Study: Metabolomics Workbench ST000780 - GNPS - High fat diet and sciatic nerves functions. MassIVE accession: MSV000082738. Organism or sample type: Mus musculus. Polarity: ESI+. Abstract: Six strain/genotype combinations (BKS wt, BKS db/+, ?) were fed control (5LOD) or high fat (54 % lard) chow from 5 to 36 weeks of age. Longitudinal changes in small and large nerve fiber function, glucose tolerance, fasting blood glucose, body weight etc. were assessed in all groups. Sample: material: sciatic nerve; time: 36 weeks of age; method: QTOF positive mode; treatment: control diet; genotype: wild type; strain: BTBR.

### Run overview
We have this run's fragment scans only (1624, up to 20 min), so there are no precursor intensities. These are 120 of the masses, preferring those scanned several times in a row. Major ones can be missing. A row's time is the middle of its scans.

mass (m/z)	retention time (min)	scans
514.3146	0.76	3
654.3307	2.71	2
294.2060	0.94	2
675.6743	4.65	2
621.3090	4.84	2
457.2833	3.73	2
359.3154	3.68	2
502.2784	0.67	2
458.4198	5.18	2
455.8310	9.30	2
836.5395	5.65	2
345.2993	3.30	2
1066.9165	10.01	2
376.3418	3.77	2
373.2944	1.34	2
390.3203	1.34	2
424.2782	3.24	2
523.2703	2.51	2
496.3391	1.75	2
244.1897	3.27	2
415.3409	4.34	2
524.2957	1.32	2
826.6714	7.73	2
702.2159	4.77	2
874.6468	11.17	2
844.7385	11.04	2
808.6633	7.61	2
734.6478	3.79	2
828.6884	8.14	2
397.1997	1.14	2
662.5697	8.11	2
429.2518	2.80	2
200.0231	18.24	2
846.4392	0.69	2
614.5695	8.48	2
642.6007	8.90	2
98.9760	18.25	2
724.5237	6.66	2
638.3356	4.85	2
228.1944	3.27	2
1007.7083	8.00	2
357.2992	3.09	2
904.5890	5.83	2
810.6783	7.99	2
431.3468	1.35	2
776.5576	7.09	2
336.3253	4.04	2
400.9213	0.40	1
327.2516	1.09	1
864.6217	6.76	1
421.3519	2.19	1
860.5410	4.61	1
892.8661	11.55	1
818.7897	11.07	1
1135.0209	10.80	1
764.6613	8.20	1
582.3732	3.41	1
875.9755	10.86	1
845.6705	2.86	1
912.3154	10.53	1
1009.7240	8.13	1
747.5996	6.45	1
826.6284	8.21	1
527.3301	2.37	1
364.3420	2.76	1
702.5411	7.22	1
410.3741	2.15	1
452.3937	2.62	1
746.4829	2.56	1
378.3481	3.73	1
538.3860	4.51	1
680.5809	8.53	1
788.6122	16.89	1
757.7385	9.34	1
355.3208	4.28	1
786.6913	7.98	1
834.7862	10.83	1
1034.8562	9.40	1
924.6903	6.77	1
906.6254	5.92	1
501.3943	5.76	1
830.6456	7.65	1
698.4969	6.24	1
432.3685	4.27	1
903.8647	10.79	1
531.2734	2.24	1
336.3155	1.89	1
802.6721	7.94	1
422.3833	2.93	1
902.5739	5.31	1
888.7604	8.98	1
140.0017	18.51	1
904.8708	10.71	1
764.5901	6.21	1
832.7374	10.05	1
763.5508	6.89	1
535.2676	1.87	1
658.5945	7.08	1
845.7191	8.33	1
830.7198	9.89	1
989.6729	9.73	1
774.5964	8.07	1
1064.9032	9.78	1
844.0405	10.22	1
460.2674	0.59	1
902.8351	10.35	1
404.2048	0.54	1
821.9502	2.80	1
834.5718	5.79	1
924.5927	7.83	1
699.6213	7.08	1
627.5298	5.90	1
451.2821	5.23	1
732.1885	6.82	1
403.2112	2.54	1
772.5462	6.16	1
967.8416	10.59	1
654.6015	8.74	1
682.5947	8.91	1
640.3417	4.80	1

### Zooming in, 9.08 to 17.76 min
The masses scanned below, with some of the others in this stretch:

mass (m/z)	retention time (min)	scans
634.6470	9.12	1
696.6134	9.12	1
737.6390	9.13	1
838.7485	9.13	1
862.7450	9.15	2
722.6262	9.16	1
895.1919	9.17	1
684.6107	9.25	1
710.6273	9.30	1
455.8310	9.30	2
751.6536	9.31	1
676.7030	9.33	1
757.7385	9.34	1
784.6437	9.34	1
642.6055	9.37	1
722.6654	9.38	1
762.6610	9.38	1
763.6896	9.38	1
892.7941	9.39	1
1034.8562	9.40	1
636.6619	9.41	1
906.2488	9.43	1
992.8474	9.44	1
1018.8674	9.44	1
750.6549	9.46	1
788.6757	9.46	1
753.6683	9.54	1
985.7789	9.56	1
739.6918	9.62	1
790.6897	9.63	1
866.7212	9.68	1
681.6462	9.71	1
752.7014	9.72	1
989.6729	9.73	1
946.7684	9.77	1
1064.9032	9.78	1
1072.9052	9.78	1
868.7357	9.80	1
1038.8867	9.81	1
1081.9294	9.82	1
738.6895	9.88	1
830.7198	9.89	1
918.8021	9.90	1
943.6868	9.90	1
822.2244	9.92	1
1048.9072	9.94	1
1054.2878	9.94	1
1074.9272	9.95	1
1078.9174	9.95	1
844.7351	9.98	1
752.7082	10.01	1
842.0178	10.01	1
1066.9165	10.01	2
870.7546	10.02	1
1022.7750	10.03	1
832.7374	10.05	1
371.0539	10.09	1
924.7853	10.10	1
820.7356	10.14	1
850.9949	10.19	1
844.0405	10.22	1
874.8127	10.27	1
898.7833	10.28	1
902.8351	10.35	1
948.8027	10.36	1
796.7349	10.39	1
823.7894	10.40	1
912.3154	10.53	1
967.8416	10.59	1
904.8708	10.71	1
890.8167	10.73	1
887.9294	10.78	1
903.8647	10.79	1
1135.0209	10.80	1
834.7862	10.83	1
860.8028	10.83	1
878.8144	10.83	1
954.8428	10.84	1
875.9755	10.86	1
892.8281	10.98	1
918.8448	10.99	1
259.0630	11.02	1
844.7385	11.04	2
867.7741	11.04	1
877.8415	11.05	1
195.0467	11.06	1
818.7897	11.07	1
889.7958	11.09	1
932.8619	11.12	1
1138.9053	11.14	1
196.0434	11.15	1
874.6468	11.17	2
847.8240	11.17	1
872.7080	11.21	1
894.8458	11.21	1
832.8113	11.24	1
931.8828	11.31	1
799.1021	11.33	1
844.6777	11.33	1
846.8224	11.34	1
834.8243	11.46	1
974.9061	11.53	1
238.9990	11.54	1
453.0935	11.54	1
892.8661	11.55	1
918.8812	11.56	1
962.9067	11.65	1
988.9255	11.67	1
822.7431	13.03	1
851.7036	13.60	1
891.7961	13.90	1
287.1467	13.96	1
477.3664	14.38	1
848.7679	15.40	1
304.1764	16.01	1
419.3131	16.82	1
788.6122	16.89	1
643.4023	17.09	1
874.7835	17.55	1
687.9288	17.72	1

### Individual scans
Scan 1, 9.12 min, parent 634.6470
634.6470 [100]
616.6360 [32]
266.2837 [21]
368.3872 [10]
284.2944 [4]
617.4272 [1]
Composition C42H84NO2+; not identified further.
Assigned peaks:
  m/z 634.6470 C42H84NO2+ precursor
  m/z 616.6360 C42H82NO+
  m/z 368.3872 C24H50NO+
  m/z 284.2944 C18H38NO+
  m/z 266.2837 C18H36N+

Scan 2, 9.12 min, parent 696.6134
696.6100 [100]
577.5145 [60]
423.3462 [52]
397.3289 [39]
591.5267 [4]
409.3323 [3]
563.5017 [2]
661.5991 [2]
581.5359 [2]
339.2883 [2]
Composition C42H82NO6+; not identified further.

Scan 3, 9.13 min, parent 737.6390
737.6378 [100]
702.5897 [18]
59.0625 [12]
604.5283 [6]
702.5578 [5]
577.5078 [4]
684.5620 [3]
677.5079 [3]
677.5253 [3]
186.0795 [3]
Composition C44H85N2O6+; not identified further. Another ion of the same compound would help confirm this.

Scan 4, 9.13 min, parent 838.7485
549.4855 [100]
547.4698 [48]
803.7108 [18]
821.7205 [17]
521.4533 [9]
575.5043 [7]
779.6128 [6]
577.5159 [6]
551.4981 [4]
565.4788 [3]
Likely formula C51H96O7 ([M+NH4]+, ion C51H100NO7+). Likely class: Glycerolipids.
Assigned peaks:
  m/z 821.7205 C51H97O7+
  m/z 803.7108 C51H95O6+
  m/z 577.5159 C37H69O4+
  m/z 549.4855 C35H65O4+

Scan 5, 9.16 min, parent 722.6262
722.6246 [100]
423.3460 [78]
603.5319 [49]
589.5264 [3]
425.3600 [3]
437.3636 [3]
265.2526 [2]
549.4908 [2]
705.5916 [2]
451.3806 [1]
Likely formula C44H80O6 ([M+NH4]+, ion C44H84NO6+). Likely class: Glycerolipids.
Assigned peaks:
  m/z 722.6246 C44H84NO6+ precursor
  m/z 603.5319 C39H71O4+
  m/z 423.3460 C26H47O4+

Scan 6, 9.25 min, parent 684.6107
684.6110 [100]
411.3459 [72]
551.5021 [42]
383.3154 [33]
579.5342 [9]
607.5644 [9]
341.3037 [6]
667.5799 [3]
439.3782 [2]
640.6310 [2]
Lipid: TG 38:0 (C41H78O6, [M+NH4]+).
Assigned peaks:
  m/z 684.6110 C41H82NO6+ precursor
  m/z 607.5644 C39H75O4+
  m/z 579.5342 C37H71O4+
  m/z 551.5021 C35H67O4+
  m/z 411.3459 C25H47O4+
  m/z 383.3154 C23H43O4+
  m/z 341.3037 C21H41O3+

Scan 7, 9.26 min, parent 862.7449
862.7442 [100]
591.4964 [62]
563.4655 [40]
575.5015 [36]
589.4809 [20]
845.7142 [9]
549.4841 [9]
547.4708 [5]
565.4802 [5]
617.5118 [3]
Likely formula C53H96O7 ([M+NH4]+, ion C53H100NO7+). Likely class: Glycerolipids.
Assigned peaks:
  m/z 862.7442 C53H100NO7+ precursor
  m/z 617.5118 C39H69O5+
  m/z 591.4964 C37H67O5+
  m/z 589.4809 C37H65O5+
  m/z 575.5015 C37H67O4+
  m/z 565.4802 C35H65O5+
  m/z 563.4655 C35H63O5+
  m/z 547.4708 C35H63O4+

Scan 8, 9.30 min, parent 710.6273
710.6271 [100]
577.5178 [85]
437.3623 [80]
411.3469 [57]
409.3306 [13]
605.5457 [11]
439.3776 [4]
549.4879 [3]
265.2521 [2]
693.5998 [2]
[M+NH4]+ of TG 40:1, C43H80O6 (rule-based lipid annotation). Only the total of carbons and double bonds is known.
Assigned peaks:
  m/z 710.6271 C43H84NO6+ precursor
  m/z 577.5178 C37H69O4+
  m/z 439.3776 C27H51O4+
  m/z 437.3623 C27H49O4+
  m/z 411.3469 C25H47O4+
  m/z 409.3306 C25H45O4+

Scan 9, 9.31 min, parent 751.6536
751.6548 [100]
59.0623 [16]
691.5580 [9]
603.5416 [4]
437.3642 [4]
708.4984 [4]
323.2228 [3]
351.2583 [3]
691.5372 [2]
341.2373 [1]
Composition C45H87N2O6+; not identified further. Another ion of the same compound would help confirm this.

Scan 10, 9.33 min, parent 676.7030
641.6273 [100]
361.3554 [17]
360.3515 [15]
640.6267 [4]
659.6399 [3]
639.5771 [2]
Reads as inorganic or metal-containing ion.

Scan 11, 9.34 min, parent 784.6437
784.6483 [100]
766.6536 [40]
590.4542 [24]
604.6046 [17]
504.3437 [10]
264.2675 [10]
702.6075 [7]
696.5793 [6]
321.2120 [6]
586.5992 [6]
Ion formula probably C47H87NNaO6+. Another ion of the same compound would help confirm this.
Assigned peaks:
  m/z 784.6483 C47H87NNaO6+ precursor
  m/z 702.6075 C44H80NO5+
  m/z 504.3437 C28H49NaO6+•

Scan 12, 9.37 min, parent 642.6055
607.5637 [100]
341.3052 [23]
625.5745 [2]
Ion formula probably C39H80NO5+.
Assigned peaks:
  m/z 607.5637 C39H75O4+
  m/z 341.3052 C21H41O3+

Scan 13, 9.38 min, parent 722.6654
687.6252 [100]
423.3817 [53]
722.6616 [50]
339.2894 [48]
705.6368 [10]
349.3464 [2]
Lipid: DG 18:1_24:1 (C45H84O5, [M+NH4]+). Double-bond positions are not determined.
Assigned peaks:
  m/z 722.6616 C45H88NO5+ precursor
  m/z 705.6368 C45H85O5+
  m/z 687.6252 C45H83O4+
  m/z 423.3817 C27H51O3+
  m/z 339.2894 C21H39O3+

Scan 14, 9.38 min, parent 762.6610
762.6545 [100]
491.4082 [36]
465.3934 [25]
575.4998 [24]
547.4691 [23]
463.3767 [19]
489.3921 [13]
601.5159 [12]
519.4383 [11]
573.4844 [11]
[M+NH4]+ of TG 44:3, C47H84O6 (rule-based lipid annotation).
Assigned peaks:
  m/z 762.6545 C47H88NO6+ precursor
  m/z 601.5159 C39H69O4+
  m/z 547.4691 C35H63O4+
  m/z 519.4383 C33H59O4+
  m/z 491.4082 C31H55O4+
  m/z 489.3921 C31H53O4+
  m/z 465.3934 C29H53O4+
  m/z 463.3767 C29H51O4+

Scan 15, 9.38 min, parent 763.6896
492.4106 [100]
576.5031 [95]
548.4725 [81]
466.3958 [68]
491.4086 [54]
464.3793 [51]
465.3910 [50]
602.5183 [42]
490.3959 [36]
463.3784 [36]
Composition C47H91N2O5+; not identified further. Another ion of the same compound would help confirm this.

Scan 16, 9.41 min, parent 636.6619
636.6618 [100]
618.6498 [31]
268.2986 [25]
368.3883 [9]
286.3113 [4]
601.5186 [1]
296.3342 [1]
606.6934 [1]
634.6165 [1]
Composition C42H86NO2+; not identified further.
Assigned peaks:
  m/z 636.6618 C42H86NO2+ precursor
  m/z 368.3883 C24H50NO+
  m/z 286.3113 C18H40NO+
  m/z 268.2986 C18H38N+

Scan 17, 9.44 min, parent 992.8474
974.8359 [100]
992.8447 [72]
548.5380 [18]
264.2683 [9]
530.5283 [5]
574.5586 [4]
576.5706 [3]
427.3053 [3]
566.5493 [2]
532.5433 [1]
Likely formula C60H113NO9 ([M+H]+, ion C60H114NO9+). Likely class: Sphingolipids.
Assigned peaks:
  m/z 992.8447 C60H114NO9+ precursor
  m/z 974.8359 C60H112NO8+
  m/z 548.5380 C36H70NO2+
  m/z 264.2683 C18H34N+
Possible structures for C60H113NO9 [M+H]+ (probability):
  CCCCCCCCC=CCCCCCCCC(=O)OCC1OC(OCC(NC(=O)CCCCCCCCCCCCCCCCC)C(O)C=CCCCCCCCCCCCCC)C(O)C(O)C1O (in silico) (0.09)
  CCCCCCC=CCCCCCCCCCC(=O)OC1C(OCC(NC(=O)CCCCCCCCCCCCCCCCC)C(O)C=CCCCCCCCCCCCCC)OC(CO)C(O)C1O (in silico) (0.06)
  other (0.85)

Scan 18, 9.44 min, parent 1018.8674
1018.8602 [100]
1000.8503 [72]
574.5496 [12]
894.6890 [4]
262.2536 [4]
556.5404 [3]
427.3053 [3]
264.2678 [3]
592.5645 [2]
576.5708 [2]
Likely formula C62H115NO9 ([M+H]+, ion C62H116NO9+).
Assigned peaks:
  m/z 1018.8602 C62H116NO9+ precursor
  m/z 1000.8503 C62H114NO8+
  m/z 427.3053 C24H43O6+
  m/z 262.2536 C18H32N+
Possible structures for C62H115NO9 [M+H]+ (probability):
  CCCCCCC=CCCCCCCCCCC(=O)OC1C(OCC(NC(=O)CCCCCCCCCC=CCCCCCCCC)C(O)C=CCCCCCCCCCCCCC)OC(CO)C(O)C1O (in silico) (0.16)
  CCCCCCCCC=CCCCCCCCCCC(=O)NC(COC1OC(COC(=O)CCCCCCCC=CCCCCCCCC)C(O)C(O)C1O)C(O)C=CCCCCCCCCCCCCC (in silico) (0.04)
  other (0.80)

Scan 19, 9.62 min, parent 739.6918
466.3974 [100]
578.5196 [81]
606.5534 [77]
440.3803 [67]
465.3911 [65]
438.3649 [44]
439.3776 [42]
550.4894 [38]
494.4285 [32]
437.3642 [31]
Ion formula probably C45H91N2O5+. Another ion of the same compound would help confirm this.

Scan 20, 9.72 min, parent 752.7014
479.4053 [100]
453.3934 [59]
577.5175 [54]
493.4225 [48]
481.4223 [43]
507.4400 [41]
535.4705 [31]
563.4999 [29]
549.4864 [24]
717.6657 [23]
Ion formula probably C47H92NO5+. What was isolated is the M+2 isotope of that ion.

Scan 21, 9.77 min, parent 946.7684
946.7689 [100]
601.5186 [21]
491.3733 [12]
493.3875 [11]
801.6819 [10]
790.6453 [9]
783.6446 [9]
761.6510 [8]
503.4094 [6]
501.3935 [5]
Ion formula probably C57H104NO9+. This spectrum alone may not be enough to confirm it.
Assigned peaks:
  m/z 946.7689 C57H104NO9+ precursor
  m/z 761.6510 C44H89O9+
  m/z 601.5186 C39H69O4+
  m/z 503.4094 C32H55O4+
  m/z 501.3935 C32H53O4+
  m/z 493.3875 C30H53O5+
  m/z 491.3733 C30H51O5+

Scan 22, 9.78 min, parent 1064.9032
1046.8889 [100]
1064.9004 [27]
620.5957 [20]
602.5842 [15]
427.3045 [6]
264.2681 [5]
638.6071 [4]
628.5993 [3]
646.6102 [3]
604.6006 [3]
Likely formula C64H121NO10 ([M+H]+, ion C64H122NO10+).

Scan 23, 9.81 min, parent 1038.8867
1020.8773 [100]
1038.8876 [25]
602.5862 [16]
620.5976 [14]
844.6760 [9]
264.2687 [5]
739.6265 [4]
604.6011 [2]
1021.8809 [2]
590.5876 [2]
Likely formula C62H119NO10 ([M+H]+, ion C62H120NO10+). Likely class: Sphingolipids.
Assigned peaks:
  m/z 1038.8876 C62H120NO10+ precursor
  m/z 1020.8773 C62H118NO9+
  m/z 620.5976 C40H78NO3+
  m/z 602.5862 C40H76NO2+
  m/z 264.2687 C18H34N+

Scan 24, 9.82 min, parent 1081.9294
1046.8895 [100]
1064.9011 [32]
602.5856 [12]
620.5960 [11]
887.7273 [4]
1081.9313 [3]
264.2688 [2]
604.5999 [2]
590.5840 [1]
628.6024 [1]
Appears at about the same time as scan 22, and together they fit one molecule, C64H121NO10, as [M+H]+ there and [M+NH4]+ here. So this ion is probably C64H125N2O10+.

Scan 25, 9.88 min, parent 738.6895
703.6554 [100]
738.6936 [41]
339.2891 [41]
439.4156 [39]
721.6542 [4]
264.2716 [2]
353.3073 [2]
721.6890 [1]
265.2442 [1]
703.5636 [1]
Composition C46H92NO5+; not identified further. This scan alone may not settle the call.

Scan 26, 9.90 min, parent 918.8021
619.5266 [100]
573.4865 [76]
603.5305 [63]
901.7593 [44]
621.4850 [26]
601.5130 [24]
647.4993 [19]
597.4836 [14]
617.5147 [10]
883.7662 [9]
Ion formula probably C57H108NO7+.

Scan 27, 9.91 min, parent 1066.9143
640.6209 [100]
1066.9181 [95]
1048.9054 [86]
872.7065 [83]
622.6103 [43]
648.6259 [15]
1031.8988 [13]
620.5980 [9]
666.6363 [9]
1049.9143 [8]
[M+H]+ of C64H123NO10; a weak lead is CCCCCCCCCCCC=CC(O)C(COC1OC(CO)C(O)C(O)C1OC(=O)CCCCCCCCCCCCCCC)NC(=O)C(O)CCCCCCCCCCCCCCCCCCCCCCCC or something close to it. Likely class: Sphingolipids.
Assigned peaks:
  m/z 1066.9181 C64H124NO10+ precursor
  m/z 1048.9054 C64H122NO9+
  m/z 666.6363 C42H84NO4+
  m/z 648.6259 C42H82NO3+
  m/z 640.6209 C40H82NO4+
  m/z 622.6103 C40H80NO3+
  m/z 620.5980 C40H78NO3+

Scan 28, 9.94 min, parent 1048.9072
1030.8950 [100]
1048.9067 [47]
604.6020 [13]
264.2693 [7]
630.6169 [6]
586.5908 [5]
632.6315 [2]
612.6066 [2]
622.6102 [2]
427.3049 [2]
Ion formula probably C64H122NO9+. Likely class: Sphingolipids.
Assigned peaks:
  m/z 1048.9067 C64H122NO9+ precursor
  m/z 1030.8950 C64H120NO8+
  m/z 630.6169 C42H80NO2+
  m/z 604.6020 C40H78NO2+
  m/z 586.5908 C40H76NO+
  m/z 264.2693 C18H34N+

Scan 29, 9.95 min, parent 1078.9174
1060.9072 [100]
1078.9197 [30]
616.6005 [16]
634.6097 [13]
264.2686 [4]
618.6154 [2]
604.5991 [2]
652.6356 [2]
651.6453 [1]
Likely formula C65H123NO10 ([M+H]+, ion C65H124NO10+). Likely class: Sphingolipids.
Assigned peaks:
  m/z 1078.9197 C65H124NO10+ precursor
  m/z 1060.9072 C65H122NO9+
  m/z 634.6097 C41H80NO3+
  m/z 616.6005 C41H78NO2+
Possible structures for C65H123NO10 [M+H]+ (probability):
  CCCCCCC=CCCCCCCCCCC(=O)OC1C(OCC(NC(=O)C(O)CCCCCCCCCCCCCCCCCCCCCC)C(O)C=CCCCCCCCCCCCC)OC(CO)C(O)C1O (0.23)
  CCCCCCCCC=CCCCCCCCC(=O)OC1C(OCC(NC(=O)C(O)CCCCCCCCCCCCCCCCCCCCC)C(O)C=CCCCCCCCCCCCCC)OC(CO)C(O)C1O (in silico) (0.03)
  other (0.74)

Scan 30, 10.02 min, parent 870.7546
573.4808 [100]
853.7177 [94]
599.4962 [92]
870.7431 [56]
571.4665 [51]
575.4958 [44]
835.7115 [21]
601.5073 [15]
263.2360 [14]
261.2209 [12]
Composition C55H100NO6+; not identified further.

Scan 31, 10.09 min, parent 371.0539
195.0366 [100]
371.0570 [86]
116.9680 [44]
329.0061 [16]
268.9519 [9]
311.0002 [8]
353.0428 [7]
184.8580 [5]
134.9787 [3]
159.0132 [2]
Reads as metal adduct ion.

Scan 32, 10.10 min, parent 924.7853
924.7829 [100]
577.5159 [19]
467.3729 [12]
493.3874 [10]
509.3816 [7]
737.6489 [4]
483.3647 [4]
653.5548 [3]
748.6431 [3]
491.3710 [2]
Ion formula probably C59H104NO6+.

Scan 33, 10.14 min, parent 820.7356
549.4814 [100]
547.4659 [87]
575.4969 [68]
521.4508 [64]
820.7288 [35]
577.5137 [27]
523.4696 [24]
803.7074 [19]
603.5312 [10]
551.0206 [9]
Composition C51H98NO6+; not identified further. This scan alone may not settle the call. Some main peaks are unassigned, so the spectrum may be mixed.

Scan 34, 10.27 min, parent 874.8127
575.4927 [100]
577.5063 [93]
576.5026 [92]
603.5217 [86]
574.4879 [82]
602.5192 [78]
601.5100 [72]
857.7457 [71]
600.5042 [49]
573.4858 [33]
Ion formula probably C56H108NO5+.

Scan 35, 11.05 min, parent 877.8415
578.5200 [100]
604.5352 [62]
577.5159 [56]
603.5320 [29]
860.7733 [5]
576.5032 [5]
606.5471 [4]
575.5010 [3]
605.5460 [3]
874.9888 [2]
Ion formula probably C56H110NO5+. What was isolated is the M+1 isotope of that ion.

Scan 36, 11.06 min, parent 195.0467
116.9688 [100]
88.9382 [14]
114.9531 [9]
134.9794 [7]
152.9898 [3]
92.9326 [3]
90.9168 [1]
Reads as inorganic or metal-containing ion.

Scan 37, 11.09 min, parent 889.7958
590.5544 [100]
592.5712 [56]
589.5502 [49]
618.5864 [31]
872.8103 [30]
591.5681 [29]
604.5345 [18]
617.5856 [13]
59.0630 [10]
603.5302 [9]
Ion formula probably C56H106NO6+. What was isolated is the M+1 isotope of that ion.

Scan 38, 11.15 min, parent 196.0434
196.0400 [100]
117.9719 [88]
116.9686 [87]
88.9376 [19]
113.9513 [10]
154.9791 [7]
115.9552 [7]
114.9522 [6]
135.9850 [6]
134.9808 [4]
Reads as inorganic or metal-containing ion.

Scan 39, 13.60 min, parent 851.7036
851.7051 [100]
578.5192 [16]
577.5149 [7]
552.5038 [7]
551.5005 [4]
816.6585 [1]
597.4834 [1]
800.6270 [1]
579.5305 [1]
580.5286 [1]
Ion formula probably C53H96NaO6+. Another ion of the same compound would help confirm this.

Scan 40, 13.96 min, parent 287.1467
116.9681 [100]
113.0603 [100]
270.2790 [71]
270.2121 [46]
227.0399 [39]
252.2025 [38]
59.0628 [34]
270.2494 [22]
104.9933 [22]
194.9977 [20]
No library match. Formula: undetermined.

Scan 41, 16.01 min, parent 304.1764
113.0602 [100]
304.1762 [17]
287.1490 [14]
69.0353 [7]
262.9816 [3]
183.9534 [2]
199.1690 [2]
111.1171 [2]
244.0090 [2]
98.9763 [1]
[M+NH4]+ of C14H22O6; a weak lead is C=C(C)C(=O)OCCOCCOCCOC(=O)C(=C)C or something close to it. Likely class: Carboxylic acids and derivatives.
Assigned peaks:
  m/z 304.1762 C14H26NO6+ precursor
  m/z 287.1490 C14H23O6+
  m/z 113.0602 C6H9O2+
Possible structures for C14H22O6 [M+NH4]+ (probability):
  C=C(C)C(=O)OCCOCCOCCOC(=O)C(=C)C (0.47)
  other (0.53)

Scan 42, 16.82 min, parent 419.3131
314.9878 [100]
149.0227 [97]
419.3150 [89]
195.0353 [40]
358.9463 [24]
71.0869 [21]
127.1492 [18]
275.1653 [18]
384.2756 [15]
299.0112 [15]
Composition C26H43O4+; not identified further.

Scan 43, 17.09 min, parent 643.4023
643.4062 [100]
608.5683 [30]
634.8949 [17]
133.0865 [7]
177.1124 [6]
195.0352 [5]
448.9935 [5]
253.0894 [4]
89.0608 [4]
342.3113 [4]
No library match. Formula: undetermined. By mass alone: 133.0865 C6H13O3+, 89.0608 C4H9O2+.

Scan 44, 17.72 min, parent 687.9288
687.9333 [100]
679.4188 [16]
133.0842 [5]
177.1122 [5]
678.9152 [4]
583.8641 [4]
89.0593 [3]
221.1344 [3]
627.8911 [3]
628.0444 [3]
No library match. Formula: undetermined. By mass alone: 89.0593 C4H9O2+.

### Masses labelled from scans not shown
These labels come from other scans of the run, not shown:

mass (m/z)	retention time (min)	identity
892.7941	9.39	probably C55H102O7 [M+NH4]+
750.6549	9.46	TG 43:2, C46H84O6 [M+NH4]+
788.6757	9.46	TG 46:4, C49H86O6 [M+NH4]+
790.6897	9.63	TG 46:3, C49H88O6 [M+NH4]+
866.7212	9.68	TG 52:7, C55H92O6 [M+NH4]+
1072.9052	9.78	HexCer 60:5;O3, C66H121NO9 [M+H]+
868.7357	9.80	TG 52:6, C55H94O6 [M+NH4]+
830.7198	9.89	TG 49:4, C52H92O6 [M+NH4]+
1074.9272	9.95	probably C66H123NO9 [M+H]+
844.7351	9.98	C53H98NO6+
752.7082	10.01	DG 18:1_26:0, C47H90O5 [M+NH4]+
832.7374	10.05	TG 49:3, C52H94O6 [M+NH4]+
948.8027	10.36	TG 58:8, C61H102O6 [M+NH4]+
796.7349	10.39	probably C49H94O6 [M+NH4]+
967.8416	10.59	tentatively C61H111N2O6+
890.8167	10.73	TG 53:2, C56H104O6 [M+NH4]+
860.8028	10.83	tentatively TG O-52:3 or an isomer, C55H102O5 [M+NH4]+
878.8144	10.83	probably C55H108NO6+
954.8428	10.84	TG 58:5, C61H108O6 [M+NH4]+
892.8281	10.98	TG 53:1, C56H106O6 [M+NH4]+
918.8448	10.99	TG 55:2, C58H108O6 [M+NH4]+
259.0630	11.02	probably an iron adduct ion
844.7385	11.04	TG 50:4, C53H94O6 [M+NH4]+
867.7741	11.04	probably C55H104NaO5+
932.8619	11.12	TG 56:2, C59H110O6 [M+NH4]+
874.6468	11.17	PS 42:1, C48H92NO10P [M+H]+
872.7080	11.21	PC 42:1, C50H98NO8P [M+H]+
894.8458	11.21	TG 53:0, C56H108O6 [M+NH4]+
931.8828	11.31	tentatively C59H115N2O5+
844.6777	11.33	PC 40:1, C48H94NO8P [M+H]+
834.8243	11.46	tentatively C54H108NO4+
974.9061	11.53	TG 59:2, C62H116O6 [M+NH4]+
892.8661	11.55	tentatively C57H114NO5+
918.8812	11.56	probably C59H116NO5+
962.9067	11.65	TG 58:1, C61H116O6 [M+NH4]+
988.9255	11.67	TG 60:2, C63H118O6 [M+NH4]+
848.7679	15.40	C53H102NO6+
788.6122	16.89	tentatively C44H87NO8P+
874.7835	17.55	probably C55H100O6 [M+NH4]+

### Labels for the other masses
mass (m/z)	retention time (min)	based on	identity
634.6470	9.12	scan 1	C42H84NO2+
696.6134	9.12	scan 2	probably C42H82NO6+
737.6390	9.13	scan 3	probably C44H85N2O6+
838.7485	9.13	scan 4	probably C51H96O7 [M+NH4]+
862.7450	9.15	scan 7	probably C53H96O7 [M+NH4]+
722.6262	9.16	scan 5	probably C44H80O6 [M+NH4]+
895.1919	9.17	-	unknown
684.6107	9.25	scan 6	TG 38:0, C41H78O6 [M+NH4]+
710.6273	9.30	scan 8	TG 40:1, C43H80O6 [M+NH4]+
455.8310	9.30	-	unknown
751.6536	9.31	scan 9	probably C45H87N2O6+
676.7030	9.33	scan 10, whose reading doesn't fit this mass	unknown
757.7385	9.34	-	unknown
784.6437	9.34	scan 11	tentatively C47H87NNaO6+
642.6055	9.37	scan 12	tentatively C39H80NO5+
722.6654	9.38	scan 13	DG 18:1_24:1, C45H84O5 [M+NH4]+
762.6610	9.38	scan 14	TG 44:3, C47H84O6 [M+NH4]+
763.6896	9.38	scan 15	probably C47H91N2O5+
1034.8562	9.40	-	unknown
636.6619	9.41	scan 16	C42H86NO2+
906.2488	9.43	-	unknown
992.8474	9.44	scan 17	probably C60H113NO9 [M+H]+
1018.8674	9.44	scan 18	probably C62H115NO9 [M+H]+
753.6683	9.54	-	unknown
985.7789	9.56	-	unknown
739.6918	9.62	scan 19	tentatively C45H91N2O5+
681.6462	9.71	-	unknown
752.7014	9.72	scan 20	perhaps an isotope peak of C47H92NO5+
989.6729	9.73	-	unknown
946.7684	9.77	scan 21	tentatively C57H104NO9+
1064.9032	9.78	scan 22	probably C64H121NO10 [M+H]+
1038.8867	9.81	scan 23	probably C62H119NO10 [M+H]+
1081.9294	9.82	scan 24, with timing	probably [M+NH4]+ of the molecule that gives 1064.9032 (C64H121NO10)
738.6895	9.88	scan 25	probably C46H92NO5+
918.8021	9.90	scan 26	tentatively C57H108NO7+
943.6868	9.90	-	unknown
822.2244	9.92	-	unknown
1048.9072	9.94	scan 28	tentatively C64H122NO9+
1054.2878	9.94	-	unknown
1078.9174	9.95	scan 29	probably C65H123NO10 [M+H]+
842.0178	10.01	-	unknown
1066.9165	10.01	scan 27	tentatively CCCCCCCCCCCC=CC(O)C(COC1OC(CO)C(O)C(O)C1OC(=O)CCCCCCCCCCCCCCC)NC(=O)C(O)CCCCCCCCCCCCCCCCCCCCCCCC or an isomer, C64H123NO10 [M+H]+
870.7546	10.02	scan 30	probably C55H100NO6+
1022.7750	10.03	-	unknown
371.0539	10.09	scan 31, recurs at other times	probably a metal adduct ion (perhaps background, or a peak's tail)
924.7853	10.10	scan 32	perhaps an isotope peak of C59H104NO6+
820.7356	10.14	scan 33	probably C51H98NO6+ (the spectrum may be mixed)
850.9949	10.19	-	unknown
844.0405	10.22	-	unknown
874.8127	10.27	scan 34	tentatively C56H108NO5+
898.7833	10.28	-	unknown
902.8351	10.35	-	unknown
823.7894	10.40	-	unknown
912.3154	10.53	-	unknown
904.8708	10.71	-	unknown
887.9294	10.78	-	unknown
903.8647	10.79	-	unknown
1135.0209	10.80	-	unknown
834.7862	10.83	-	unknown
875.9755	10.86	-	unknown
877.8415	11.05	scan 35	perhaps an isotope peak of C56H110NO5+
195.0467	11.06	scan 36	probably an inorganic or metal-containing ion
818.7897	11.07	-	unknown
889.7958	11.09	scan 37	perhaps an isotope peak of C56H106NO6+
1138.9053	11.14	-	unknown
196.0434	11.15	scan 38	probably an inorganic or metal-containing ion
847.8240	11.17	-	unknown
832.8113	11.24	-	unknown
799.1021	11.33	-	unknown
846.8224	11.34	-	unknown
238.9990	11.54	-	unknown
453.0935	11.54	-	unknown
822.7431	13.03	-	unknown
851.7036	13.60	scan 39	tentatively C53H96NaO6+
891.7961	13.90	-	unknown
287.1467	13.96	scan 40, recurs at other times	unknown (perhaps background, or a peak's tail)
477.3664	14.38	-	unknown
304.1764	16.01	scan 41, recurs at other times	tentatively C=C(C)C(=O)OCCOCCOCCOC(=O)C(=C)C or an isomer, C14H22O6 [M+NH4]+, usually a lab contaminant (perhaps background, or a peak's tail)
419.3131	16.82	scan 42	probably C26H43O4+
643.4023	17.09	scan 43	unknown
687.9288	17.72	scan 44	unknown

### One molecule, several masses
- At 9.78 min, 2 masses probably come from one molecule, C64H121NO10: 1064.9032 [M+H]+ and 1081.9294 [M+NH4]+.